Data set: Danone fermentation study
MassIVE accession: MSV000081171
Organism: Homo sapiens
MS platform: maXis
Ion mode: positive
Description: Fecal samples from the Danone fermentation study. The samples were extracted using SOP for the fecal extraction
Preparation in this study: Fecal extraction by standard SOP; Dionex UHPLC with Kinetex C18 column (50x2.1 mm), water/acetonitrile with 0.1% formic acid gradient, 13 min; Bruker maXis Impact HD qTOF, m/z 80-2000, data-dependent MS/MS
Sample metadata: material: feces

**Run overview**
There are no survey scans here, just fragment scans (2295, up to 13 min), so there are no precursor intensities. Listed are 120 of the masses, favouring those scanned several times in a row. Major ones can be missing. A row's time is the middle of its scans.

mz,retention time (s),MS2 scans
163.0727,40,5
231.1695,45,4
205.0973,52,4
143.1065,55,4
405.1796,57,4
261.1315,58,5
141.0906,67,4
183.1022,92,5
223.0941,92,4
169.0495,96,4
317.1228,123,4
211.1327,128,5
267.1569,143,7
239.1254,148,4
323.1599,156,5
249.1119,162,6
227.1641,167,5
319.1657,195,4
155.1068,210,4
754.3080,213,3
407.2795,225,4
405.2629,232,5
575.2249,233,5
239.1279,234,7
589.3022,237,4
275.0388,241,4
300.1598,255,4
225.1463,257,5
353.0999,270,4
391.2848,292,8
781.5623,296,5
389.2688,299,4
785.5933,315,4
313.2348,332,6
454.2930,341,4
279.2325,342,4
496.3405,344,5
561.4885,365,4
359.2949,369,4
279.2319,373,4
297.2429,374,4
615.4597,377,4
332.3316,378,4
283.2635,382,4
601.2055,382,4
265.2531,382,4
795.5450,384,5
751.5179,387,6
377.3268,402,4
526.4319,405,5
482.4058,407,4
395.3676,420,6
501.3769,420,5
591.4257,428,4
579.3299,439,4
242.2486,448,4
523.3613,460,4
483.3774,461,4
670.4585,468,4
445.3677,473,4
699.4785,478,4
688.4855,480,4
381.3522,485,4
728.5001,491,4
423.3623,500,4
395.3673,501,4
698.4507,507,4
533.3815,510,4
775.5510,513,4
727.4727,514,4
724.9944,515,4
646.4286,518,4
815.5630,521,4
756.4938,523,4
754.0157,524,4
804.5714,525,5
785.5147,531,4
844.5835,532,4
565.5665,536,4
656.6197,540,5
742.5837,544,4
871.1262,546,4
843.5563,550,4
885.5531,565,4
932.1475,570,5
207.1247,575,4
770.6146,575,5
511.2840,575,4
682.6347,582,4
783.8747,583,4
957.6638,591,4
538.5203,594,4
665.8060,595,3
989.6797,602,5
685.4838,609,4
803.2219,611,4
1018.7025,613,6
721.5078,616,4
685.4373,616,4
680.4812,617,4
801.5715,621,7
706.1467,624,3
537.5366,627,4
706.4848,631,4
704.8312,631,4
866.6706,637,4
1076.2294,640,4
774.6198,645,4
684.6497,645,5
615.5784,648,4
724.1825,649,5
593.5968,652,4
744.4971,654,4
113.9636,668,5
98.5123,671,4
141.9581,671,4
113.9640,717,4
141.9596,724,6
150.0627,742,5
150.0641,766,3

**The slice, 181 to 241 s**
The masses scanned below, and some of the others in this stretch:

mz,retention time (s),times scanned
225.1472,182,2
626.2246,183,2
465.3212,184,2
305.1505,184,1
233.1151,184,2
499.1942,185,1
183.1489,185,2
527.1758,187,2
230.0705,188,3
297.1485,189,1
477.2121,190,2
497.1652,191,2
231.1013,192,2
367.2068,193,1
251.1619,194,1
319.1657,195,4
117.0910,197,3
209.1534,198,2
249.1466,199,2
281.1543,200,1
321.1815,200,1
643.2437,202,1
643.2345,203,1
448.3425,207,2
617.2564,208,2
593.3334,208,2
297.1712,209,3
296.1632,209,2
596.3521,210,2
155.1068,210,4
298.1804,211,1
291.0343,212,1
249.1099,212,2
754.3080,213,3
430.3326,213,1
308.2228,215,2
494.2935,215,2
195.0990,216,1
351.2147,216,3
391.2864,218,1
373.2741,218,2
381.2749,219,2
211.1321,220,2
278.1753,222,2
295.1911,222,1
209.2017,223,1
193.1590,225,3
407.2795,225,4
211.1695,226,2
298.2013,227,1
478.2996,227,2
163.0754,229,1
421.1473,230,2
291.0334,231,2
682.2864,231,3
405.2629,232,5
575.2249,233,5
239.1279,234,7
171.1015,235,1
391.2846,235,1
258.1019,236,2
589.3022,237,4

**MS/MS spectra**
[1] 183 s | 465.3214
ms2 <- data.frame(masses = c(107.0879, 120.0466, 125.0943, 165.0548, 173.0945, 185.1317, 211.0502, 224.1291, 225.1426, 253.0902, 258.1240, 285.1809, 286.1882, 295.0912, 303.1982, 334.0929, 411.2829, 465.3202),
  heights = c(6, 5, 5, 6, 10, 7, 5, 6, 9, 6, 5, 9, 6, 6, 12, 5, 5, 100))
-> Ion formula probably C27H45O6+. This scan alone may not settle the call.

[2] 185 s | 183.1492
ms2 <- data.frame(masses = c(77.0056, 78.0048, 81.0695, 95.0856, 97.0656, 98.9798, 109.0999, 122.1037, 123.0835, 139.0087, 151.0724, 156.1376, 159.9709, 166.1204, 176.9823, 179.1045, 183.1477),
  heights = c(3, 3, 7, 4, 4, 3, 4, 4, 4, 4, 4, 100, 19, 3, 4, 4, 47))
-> C10H19N2O+; most likely C10H18N2O as [M+H]+. No structure assigned. This scan alone may not settle the call. Estimated probability 0.90.
Peak formulas, by exact mass:
  183.1477 C10H19N2O+ precursor
  156.1376 C9H18NO+ (HCN lost)
  97.0656 C6H9O+ (C4H10N2 lost)
  81.0695 C6H9+

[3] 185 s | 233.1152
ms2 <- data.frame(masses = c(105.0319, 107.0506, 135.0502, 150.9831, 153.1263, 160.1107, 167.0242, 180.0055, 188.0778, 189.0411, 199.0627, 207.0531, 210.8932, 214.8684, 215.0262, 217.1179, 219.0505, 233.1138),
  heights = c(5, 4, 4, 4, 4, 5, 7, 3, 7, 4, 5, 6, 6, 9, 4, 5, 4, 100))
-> Ion formula probably C12H18NaO3+. This scan alone may not settle the call.

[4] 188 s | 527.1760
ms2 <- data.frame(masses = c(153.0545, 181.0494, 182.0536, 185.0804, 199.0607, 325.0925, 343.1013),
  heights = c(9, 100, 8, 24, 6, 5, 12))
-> [M+H]+ of C24H30O13; a weak lead is COc1cc(C(=O)OCC2OC(Oc3cc(OC)c(OC)c(OC)c3)C(O)C(O)C2O)cc(OC)c1O or something close to it. Estimated probability 0.53. Likely class: Tannins.
Possible structures for C24H30O13 [M+H]+ (probability):
  COc1cc(C(=O)OCC2OC(Oc3cc(OC)c(OC)c(OC)c3)C(O)C(O)C2O)cc(OC)c1O: 0.12
  COc1cc(OC)c(OC2OC(COC(=O)c3cc(OC)c(O)c(OC)c3)C(O)C(O)C2O)c(OC)c1 (in silico): 0.04
  none of these: 0.84
Peak formulas, by exact mass:
  343.1013 C15H19O9+
  325.0925 C15H17O8+
  199.0607 C9H11O5+
  185.0804 C9H13O4+
  181.0494 C9H9O4+
  153.0545 C8H9O3+

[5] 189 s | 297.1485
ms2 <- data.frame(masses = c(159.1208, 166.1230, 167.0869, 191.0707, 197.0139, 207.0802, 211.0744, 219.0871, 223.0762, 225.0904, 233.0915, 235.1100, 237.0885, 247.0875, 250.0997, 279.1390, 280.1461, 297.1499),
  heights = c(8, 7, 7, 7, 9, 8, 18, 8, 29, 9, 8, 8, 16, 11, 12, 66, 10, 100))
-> Ion formula C19H21O3+; adduct and structure open. Estimated probability 0.99.
Peak formulas, by exact mass:
  297.1499 C19H21O3+ precursor
  280.1461 C19H20O2+•
  279.1390 C19H19O2+ (H2O lost)
  250.0997 C17H14O2+•
  225.0904 C15H13O2+ (C4H8O lost)
  223.0762 C15H11O2+ (C4H10O lost)
  211.0744 C14H11O2+ (C5H10O lost)
  207.0802 C15H11O+ (C4H10O2 lost)
  191.0707 C11H11O3+

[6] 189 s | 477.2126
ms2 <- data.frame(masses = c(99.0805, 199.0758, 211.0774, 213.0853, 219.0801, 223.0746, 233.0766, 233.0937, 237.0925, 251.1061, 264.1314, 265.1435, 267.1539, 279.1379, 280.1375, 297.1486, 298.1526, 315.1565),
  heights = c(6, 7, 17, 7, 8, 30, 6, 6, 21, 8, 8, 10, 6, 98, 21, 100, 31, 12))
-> C25H33O9+; most likely C25H32O9 as [M+H]+. No structure assigned. This scan alone may not settle the call. Estimated probability 0.90.
Peak formulas, by exact mass:
  297.1486 C19H21O3+
  279.1379 C19H19O2+
  265.1435 C15H21O4+
  251.1061 C17H15O2+
  223.0746 C15H11O2+
  219.0801 C16H11O+
  199.0758 C13H11O2+
  99.0805 C6H11O+

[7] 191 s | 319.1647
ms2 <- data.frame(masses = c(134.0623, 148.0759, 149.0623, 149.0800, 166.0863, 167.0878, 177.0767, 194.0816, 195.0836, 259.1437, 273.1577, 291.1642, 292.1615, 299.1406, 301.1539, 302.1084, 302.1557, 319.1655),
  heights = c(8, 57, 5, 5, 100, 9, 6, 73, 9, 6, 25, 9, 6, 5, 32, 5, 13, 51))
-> C17H23N2O4+; most likely C17H22N2O4 as [M+H]+. No structure assigned. Estimated probability 0.94.
Peak formulas, by exact mass:
  319.1655 C17H23N2O4+ precursor
  301.1539 C17H21N2O3+ (H2O lost)
  259.1437 C15H19N2O2+ (C2H4O2 lost)
  194.0816 C10H12NO3+
  166.0863 C9H12NO2+
  148.0759 C9H10NO+

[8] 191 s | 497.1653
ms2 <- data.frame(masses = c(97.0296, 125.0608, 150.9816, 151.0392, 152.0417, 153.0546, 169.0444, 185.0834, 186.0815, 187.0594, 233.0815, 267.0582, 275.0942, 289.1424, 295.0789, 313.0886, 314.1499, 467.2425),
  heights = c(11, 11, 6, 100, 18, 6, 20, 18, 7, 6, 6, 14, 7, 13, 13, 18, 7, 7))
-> Ion formula C23H29O12+; adduct and structure open. This scan alone may not settle the call.

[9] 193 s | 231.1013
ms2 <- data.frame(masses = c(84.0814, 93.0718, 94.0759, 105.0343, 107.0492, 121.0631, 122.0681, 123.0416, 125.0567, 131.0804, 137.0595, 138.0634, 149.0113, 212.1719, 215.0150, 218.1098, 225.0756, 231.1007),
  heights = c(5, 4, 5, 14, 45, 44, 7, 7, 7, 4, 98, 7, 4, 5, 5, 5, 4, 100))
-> C14H15O3+; most likely C14H14O3 as [M+H]+. No structure assigned. This scan alone may not settle the call. Estimated probability 0.84.
Possible structures for C14H14O3 [M+H]+ (probability):
  Dihydroresveratrol, Oc1ccc(CCc2cc(O)cc(O)c2)cc1: 0.21
  none of these: 0.79
Peak formulas, by exact mass:
  231.1007 C14H15O3+ precursor
  137.0595 C8H9O2+ (C6H6O lost)
  107.0492 C7H7O+
  105.0343 C7H5O+

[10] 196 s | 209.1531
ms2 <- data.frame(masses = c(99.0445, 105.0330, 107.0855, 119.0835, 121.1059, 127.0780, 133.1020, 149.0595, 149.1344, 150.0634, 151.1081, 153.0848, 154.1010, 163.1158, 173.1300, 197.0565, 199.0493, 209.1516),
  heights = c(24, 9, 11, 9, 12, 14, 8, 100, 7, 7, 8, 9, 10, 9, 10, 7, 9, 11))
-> Ion formula C13H21O2+; adduct and structure open. This scan alone may not settle the call. Some main peaks are unassigned, so the spectrum may be mixed.

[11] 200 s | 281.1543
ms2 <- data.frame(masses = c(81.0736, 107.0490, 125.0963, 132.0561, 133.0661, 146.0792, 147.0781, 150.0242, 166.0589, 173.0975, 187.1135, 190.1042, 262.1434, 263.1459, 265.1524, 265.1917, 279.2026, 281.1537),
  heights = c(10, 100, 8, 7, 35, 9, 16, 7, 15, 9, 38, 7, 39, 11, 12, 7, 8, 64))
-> Ion formula C19H21O2+; adduct and structure open. This scan alone may not settle the call.

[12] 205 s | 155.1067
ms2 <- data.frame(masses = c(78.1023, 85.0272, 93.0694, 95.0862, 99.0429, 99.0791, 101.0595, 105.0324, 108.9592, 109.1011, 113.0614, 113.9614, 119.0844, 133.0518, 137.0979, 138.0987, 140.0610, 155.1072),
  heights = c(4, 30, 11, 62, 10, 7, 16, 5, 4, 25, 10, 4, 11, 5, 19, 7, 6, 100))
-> C9H15O2+; most likely C9H14O2 as [M+H]+. No structure assigned. This scan alone may not settle the call. Estimated probability 0.92.
Possible structures for C9H14O2 [M+H]+ (probability):
  Octahydrocoumarin, trans-(-)-, O=C1CCC2CCCCC2O1: 0.30
  5-pent-1-enyloxolan-2-one, CCCC=CC1CCC(=O)O1: 0.16
  5-(3-methylbut-1-enyl)oxolan-2-one, CC(C)C=CC1CCC(=O)O1: 0.04
  5-(2,2-dimethylcyclopropyl)oxolan-2-one, CC1(C)CC1C1CCC(=O)O1: 0.03
  none of these: 0.47
Peak formulas, by exact mass:
  155.1072 C9H15O2+ precursor
  109.1011 C8H13+ (CH2O2 lost)
  101.0595 C5H9O2+ (C4H6 lost)
  95.0862 C7H11+ (C2H4O2 lost)
  93.0694 C7H9+ (C2H6O2 lost)

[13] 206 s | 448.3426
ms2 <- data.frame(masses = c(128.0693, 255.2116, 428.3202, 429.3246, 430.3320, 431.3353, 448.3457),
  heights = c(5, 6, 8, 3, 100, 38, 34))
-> Ion formula C27H46NO4+; adduct and structure open. This scan alone may not settle the call. Estimated probability 0.96.
Peak formulas, by exact mass:
  448.3457 C27H46NO4+ precursor
  430.3320 C27H44NO3+ (H2O lost)
  255.2116 C19H27+

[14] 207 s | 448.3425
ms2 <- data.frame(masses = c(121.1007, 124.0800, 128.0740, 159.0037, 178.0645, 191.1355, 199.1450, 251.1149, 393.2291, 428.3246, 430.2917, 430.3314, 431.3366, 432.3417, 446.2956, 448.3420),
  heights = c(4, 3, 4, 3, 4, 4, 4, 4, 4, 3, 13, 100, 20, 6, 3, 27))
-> Ion formula C27H46NO4+; adduct and structure open. Estimated probability 0.98. Likely class: Steroids and steroid derivatives.
Peak formulas, by exact mass:
  448.3420 C27H46NO4+ precursor
  430.3314 C27H44NO3+ (H2O lost)
  121.1007 C9H13+

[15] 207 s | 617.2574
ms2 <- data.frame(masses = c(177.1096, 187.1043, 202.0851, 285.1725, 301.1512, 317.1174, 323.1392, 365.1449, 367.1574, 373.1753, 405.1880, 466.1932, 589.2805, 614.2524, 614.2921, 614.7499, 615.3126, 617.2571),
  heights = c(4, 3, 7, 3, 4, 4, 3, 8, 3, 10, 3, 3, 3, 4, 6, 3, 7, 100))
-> Ion formula probably C30H42NaO12+. This scan alone may not settle the call.

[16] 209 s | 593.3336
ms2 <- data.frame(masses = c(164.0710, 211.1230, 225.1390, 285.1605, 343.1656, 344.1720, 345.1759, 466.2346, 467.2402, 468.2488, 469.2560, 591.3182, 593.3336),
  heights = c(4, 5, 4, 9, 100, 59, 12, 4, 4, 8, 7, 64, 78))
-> C33H45N4O6+; most likely C33H44N4O6 as [M+H]+. No structure assigned. Estimated probability 0.85. Likely class: Tetrapyrroles and derivatives.
Possible structures for C33H44N4O6 [M+H]+ (probability):
  CCC1=C(C)C(=O)NC1CC1=NC(=Cc2[nH]c(CC3NC(=O)C(CC)C3C)c(C)c2CCC(=O)O)C(CCC(=O)O)=C1C (in silico): 0.12
  CCC=C(C)C(Cc1[nH]c(C=C2N=C(CC3NC(=O)C(C)=C3CC)C(C)=C2CCC(=O)O)c(CCC(=O)O)c1C)NC=O: 0.04
  none of these: 0.84
Peak formulas, by exact mass:
  593.3336 C33H45N4O6+ precursor
  468.2488 C26H34N3O5+
  344.1720 C19H24N2O4+•
  343.1656 C19H23N2O4+
  285.1605 C17H21N2O2+
  211.1230 C14H15N2+
  164.0710 C9H10NO2+

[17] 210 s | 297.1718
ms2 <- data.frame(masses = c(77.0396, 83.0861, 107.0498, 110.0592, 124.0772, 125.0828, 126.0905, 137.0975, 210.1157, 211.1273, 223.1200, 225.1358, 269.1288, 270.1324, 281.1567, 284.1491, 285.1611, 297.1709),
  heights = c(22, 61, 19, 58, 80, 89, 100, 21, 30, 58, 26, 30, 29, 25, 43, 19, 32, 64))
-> Fragments with one fitting formula: 83.0861 C6H11+.

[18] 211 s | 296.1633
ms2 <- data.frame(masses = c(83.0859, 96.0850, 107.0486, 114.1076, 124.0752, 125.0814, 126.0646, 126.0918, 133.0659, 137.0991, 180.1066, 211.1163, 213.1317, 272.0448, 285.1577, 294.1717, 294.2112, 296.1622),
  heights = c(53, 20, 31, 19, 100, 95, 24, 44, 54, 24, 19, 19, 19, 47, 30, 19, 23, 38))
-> Ion formula probably C19H22NO2+. This scan alone may not settle the call. Some main peaks are unassigned, so the spectrum may be mixed.

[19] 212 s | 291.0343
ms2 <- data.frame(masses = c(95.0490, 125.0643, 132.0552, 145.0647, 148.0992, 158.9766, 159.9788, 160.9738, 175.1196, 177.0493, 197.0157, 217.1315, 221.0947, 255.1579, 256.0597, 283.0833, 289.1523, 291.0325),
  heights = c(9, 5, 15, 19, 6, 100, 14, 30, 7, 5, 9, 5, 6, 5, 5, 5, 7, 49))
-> Ion formula probably C16H13Cl2O+. Estimated probability 0.65.
Peak formulas, by exact mass:
  291.0325 C16H13Cl2O+ precursor
  197.0157 C13H6Cl+ (C3H7ClO lost)
  158.9766 C7H5Cl2+
  145.0647 C10H9O+
  95.0490 C6H7O+

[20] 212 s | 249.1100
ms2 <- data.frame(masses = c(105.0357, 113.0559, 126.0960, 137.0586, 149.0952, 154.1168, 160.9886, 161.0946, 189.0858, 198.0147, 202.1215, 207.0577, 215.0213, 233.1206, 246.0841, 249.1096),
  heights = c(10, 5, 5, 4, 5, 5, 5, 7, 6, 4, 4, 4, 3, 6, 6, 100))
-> Ion formula probably C12H18NaO4+. This scan alone may not settle the call.

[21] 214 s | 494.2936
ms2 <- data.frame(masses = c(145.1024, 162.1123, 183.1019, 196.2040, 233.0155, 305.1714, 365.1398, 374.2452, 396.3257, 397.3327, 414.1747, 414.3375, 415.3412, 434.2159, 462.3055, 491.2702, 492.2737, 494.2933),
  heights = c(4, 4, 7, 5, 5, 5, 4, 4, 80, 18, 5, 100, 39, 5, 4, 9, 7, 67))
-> C27H44NO5S+; most likely C27H43NO5S as [M+H]+. No structure assigned. Estimated probability 0.77.
Peak formulas, by exact mass:
  494.2933 C27H44NO5S+ precursor
  414.3375 C27H44NO2+ (SO3 lost)
  397.3327 C27H43NO+•
  396.3257 C27H42NO+ (H2O4S lost)
  183.1019 C10H15O3+
  162.1123 C7H16NO3+

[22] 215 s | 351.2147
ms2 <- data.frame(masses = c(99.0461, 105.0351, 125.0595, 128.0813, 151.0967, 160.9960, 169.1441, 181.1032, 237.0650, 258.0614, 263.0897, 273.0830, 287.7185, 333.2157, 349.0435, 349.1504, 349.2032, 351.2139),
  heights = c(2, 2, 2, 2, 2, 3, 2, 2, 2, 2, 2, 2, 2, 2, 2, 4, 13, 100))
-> Ion formula probably C18H32NaO5+. This scan alone may not settle the call.

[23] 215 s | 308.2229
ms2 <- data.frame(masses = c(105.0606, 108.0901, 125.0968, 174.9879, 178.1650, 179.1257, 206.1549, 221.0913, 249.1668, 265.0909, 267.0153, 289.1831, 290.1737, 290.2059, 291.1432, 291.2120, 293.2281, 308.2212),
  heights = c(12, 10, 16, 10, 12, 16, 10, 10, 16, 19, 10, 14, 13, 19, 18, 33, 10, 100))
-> Ion formula C18H30NO3+; adduct and structure open. This scan alone may not settle the call. Some main peaks are unassigned, so the spectrum may be mixed.

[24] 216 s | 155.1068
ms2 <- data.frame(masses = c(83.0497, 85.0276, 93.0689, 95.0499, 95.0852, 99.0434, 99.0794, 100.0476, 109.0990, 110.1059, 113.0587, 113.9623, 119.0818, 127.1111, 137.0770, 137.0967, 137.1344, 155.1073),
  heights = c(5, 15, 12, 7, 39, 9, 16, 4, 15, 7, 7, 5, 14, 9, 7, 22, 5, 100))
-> Ion formula C9H15O2+; adduct and structure open. This scan alone may not settle the call. Estimated probability 0.98.
Possible structures for C9H14O2 [M+H]+ (probability):
  Octahydrocoumarin, trans-(-)-, O=C1CCC2CCCCC2O1: 0.12
  5-methyl-1-oxaspiro[3.5]nonan-2-one, CC1CCCCC12CC(=O)O2: 0.07
  5-pentyl-3H-furan-2-one, CCCCCC1=CCC(=O)O1: 0.06
  none of these: 0.75
Peak formulas, by exact mass:
  155.1073 C9H15O2+ precursor
  137.0967 C9H13O+ (H2O lost)
  127.1111 C8H15O+ (CO lost)
  113.0587 C6H9O2+ (C3H6 lost)
  99.0794 C6H11O+ (C3H4O lost)
  99.0434 C5H7O2+ (C4H8 lost)
  95.0852 C7H11+ (C2H4O2 lost)
  95.0499 C6H7O+ (C3H8O lost)
  85.0276 C4H5O2+ (C5H10 lost)
  83.0497 C5H7O+ (C4H8O lost)

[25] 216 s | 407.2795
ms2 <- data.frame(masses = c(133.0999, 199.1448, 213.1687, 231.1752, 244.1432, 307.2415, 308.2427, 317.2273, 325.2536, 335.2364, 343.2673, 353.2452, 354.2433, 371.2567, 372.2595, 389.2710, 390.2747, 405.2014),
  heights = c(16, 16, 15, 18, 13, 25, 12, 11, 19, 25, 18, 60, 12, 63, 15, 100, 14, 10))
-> C24H39O5+; most likely C24H38O5 as [M+H]+. No structure assigned.

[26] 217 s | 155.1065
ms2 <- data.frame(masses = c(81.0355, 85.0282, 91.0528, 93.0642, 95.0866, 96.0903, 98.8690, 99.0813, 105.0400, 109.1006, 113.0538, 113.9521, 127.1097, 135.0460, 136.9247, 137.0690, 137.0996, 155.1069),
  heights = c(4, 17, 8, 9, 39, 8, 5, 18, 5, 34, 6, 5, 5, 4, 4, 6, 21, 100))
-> Ion formula C9H15O2+; adduct and structure open. This scan alone may not settle the call.

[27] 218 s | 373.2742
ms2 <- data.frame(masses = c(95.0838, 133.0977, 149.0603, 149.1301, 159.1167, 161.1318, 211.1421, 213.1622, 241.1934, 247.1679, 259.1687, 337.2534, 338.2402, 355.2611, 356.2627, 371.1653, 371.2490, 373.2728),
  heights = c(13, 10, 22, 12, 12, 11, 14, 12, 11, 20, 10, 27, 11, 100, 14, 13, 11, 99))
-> Ion formula C24H37O3+; adduct and structure open.

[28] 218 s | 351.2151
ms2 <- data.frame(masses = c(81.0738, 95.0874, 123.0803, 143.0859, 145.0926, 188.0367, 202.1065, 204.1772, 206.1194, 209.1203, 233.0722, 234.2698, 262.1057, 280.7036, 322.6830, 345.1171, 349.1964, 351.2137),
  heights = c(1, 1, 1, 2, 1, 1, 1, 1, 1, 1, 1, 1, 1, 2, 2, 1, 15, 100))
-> Fragments with one fitting formula: 143.0859 C11H11+, 123.0803 C8H11O+.

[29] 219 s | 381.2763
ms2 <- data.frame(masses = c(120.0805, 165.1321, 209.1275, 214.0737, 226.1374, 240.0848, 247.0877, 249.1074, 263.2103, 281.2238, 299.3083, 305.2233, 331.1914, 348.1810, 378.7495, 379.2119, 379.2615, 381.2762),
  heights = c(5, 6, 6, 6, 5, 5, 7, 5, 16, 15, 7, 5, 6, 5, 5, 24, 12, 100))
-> Fragments with one fitting formula: 120.0805 C8H10N+.

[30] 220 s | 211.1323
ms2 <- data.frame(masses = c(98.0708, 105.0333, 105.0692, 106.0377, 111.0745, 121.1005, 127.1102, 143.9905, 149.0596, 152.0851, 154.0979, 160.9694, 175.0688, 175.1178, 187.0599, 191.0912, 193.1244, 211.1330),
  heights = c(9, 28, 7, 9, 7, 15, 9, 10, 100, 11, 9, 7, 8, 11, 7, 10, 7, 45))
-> C12H19O3+; most likely C12H18O3 as [M+H]+. No structure assigned. This scan alone may not settle the call. Estimated probability 0.89.
Peak formulas, by exact mass:
  211.1330 C12H19O3+ precursor
  149.0596 C9H9O2+
  121.1005 C9H13+ (C3H6O3 lost)
  105.0692 C8H9+
  105.0333 C7H5O+

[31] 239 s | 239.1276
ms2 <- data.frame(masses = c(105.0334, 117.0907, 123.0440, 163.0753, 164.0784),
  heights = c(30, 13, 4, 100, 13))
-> C13H19O4+; most likely C13H18O4 as [M+H]+. No structure assigned. Estimated probability 1.00. Likely class: Benzene and substituted derivatives.
Peak formulas, by exact mass:
  163.0753 C10H11O2+ (C3H8O2 lost)
  117.0907 C6H13O2+
  105.0334 C7H5O+

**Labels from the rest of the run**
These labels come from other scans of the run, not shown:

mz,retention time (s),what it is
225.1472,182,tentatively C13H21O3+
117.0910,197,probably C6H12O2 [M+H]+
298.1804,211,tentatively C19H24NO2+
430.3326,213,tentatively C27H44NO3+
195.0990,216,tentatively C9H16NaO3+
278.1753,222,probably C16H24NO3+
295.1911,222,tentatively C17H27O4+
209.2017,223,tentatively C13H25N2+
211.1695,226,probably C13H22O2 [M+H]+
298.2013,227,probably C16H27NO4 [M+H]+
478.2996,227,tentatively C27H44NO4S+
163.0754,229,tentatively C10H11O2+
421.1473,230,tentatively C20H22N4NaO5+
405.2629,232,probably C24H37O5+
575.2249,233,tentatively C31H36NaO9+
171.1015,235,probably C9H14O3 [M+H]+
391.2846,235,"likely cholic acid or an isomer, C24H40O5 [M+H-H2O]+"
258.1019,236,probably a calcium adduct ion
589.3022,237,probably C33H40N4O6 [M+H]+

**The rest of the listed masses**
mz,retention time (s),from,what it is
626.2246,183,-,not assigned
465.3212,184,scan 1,tentatively C27H45O6+
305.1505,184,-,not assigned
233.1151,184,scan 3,tentatively C12H18NaO3+
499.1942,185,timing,probably [M+Na]+ of the molecule that gives 477.2121 (C25H32O9)
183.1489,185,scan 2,probably C10H18N2O [M+H]+
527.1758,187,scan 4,"tentatively COc1cc(C(=O)OCC2OC(Oc3cc(OC)c(OC)c(OC)c3)C(O)C(O)C2O)cc(OC)c1O or an isomer, C24H30O13 [M+H]+"
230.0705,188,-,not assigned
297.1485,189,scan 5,C19H21O3+
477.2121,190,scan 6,probably C25H32O9 [M+H]+
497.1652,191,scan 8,probably C23H29O12+
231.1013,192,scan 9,probably C14H14O3 [M+H]+
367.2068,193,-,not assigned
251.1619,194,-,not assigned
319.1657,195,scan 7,probably C17H22N2O4 [M+H]+
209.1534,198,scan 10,probably C13H21O2+ (the spectrum may be mixed)
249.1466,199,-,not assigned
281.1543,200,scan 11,probably C19H21O2+
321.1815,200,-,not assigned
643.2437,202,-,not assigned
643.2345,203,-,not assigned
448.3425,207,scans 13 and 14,probably C27H46NO4+
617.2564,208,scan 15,tentatively C30H42NaO12+
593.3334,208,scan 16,probably C33H44N4O6 [M+H]+
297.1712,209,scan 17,not assigned
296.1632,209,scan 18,tentatively C19H22NO2+ (the spectrum may be mixed)
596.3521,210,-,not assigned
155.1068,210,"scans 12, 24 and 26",probably C9H14O2 [M+H]+
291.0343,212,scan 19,tentatively C16H13Cl2O+
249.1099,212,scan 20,tentatively C12H18NaO4+
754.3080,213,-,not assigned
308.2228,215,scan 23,probably C18H30NO3+ (the spectrum may be mixed)
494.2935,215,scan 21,probably C27H43NO5S [M+H]+
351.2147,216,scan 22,tentatively C18H32NaO5+
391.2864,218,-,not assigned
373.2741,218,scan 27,probably C24H37O3+
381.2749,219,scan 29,not assigned
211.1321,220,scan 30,probably C12H18O3 [M+H]+
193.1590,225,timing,probably [M+H-H2O]+ of the molecule that gives 211.1695 (C13H22O2)
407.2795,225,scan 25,probably C24H38O5 [M+H]+
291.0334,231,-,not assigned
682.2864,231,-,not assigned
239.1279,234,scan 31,probably C13H18O4 [M+H]+

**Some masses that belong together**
- At 190 s, 2 masses probably come from one molecule, C25H32O9: 477.2121 [M+H]+ and 499.1942 [M+Na]+.
- At 226 s, 2 masses probably come from one molecule, C13H22O2: 211.1695 [M+H]+ and 193.1590 [M+H-H2O]+.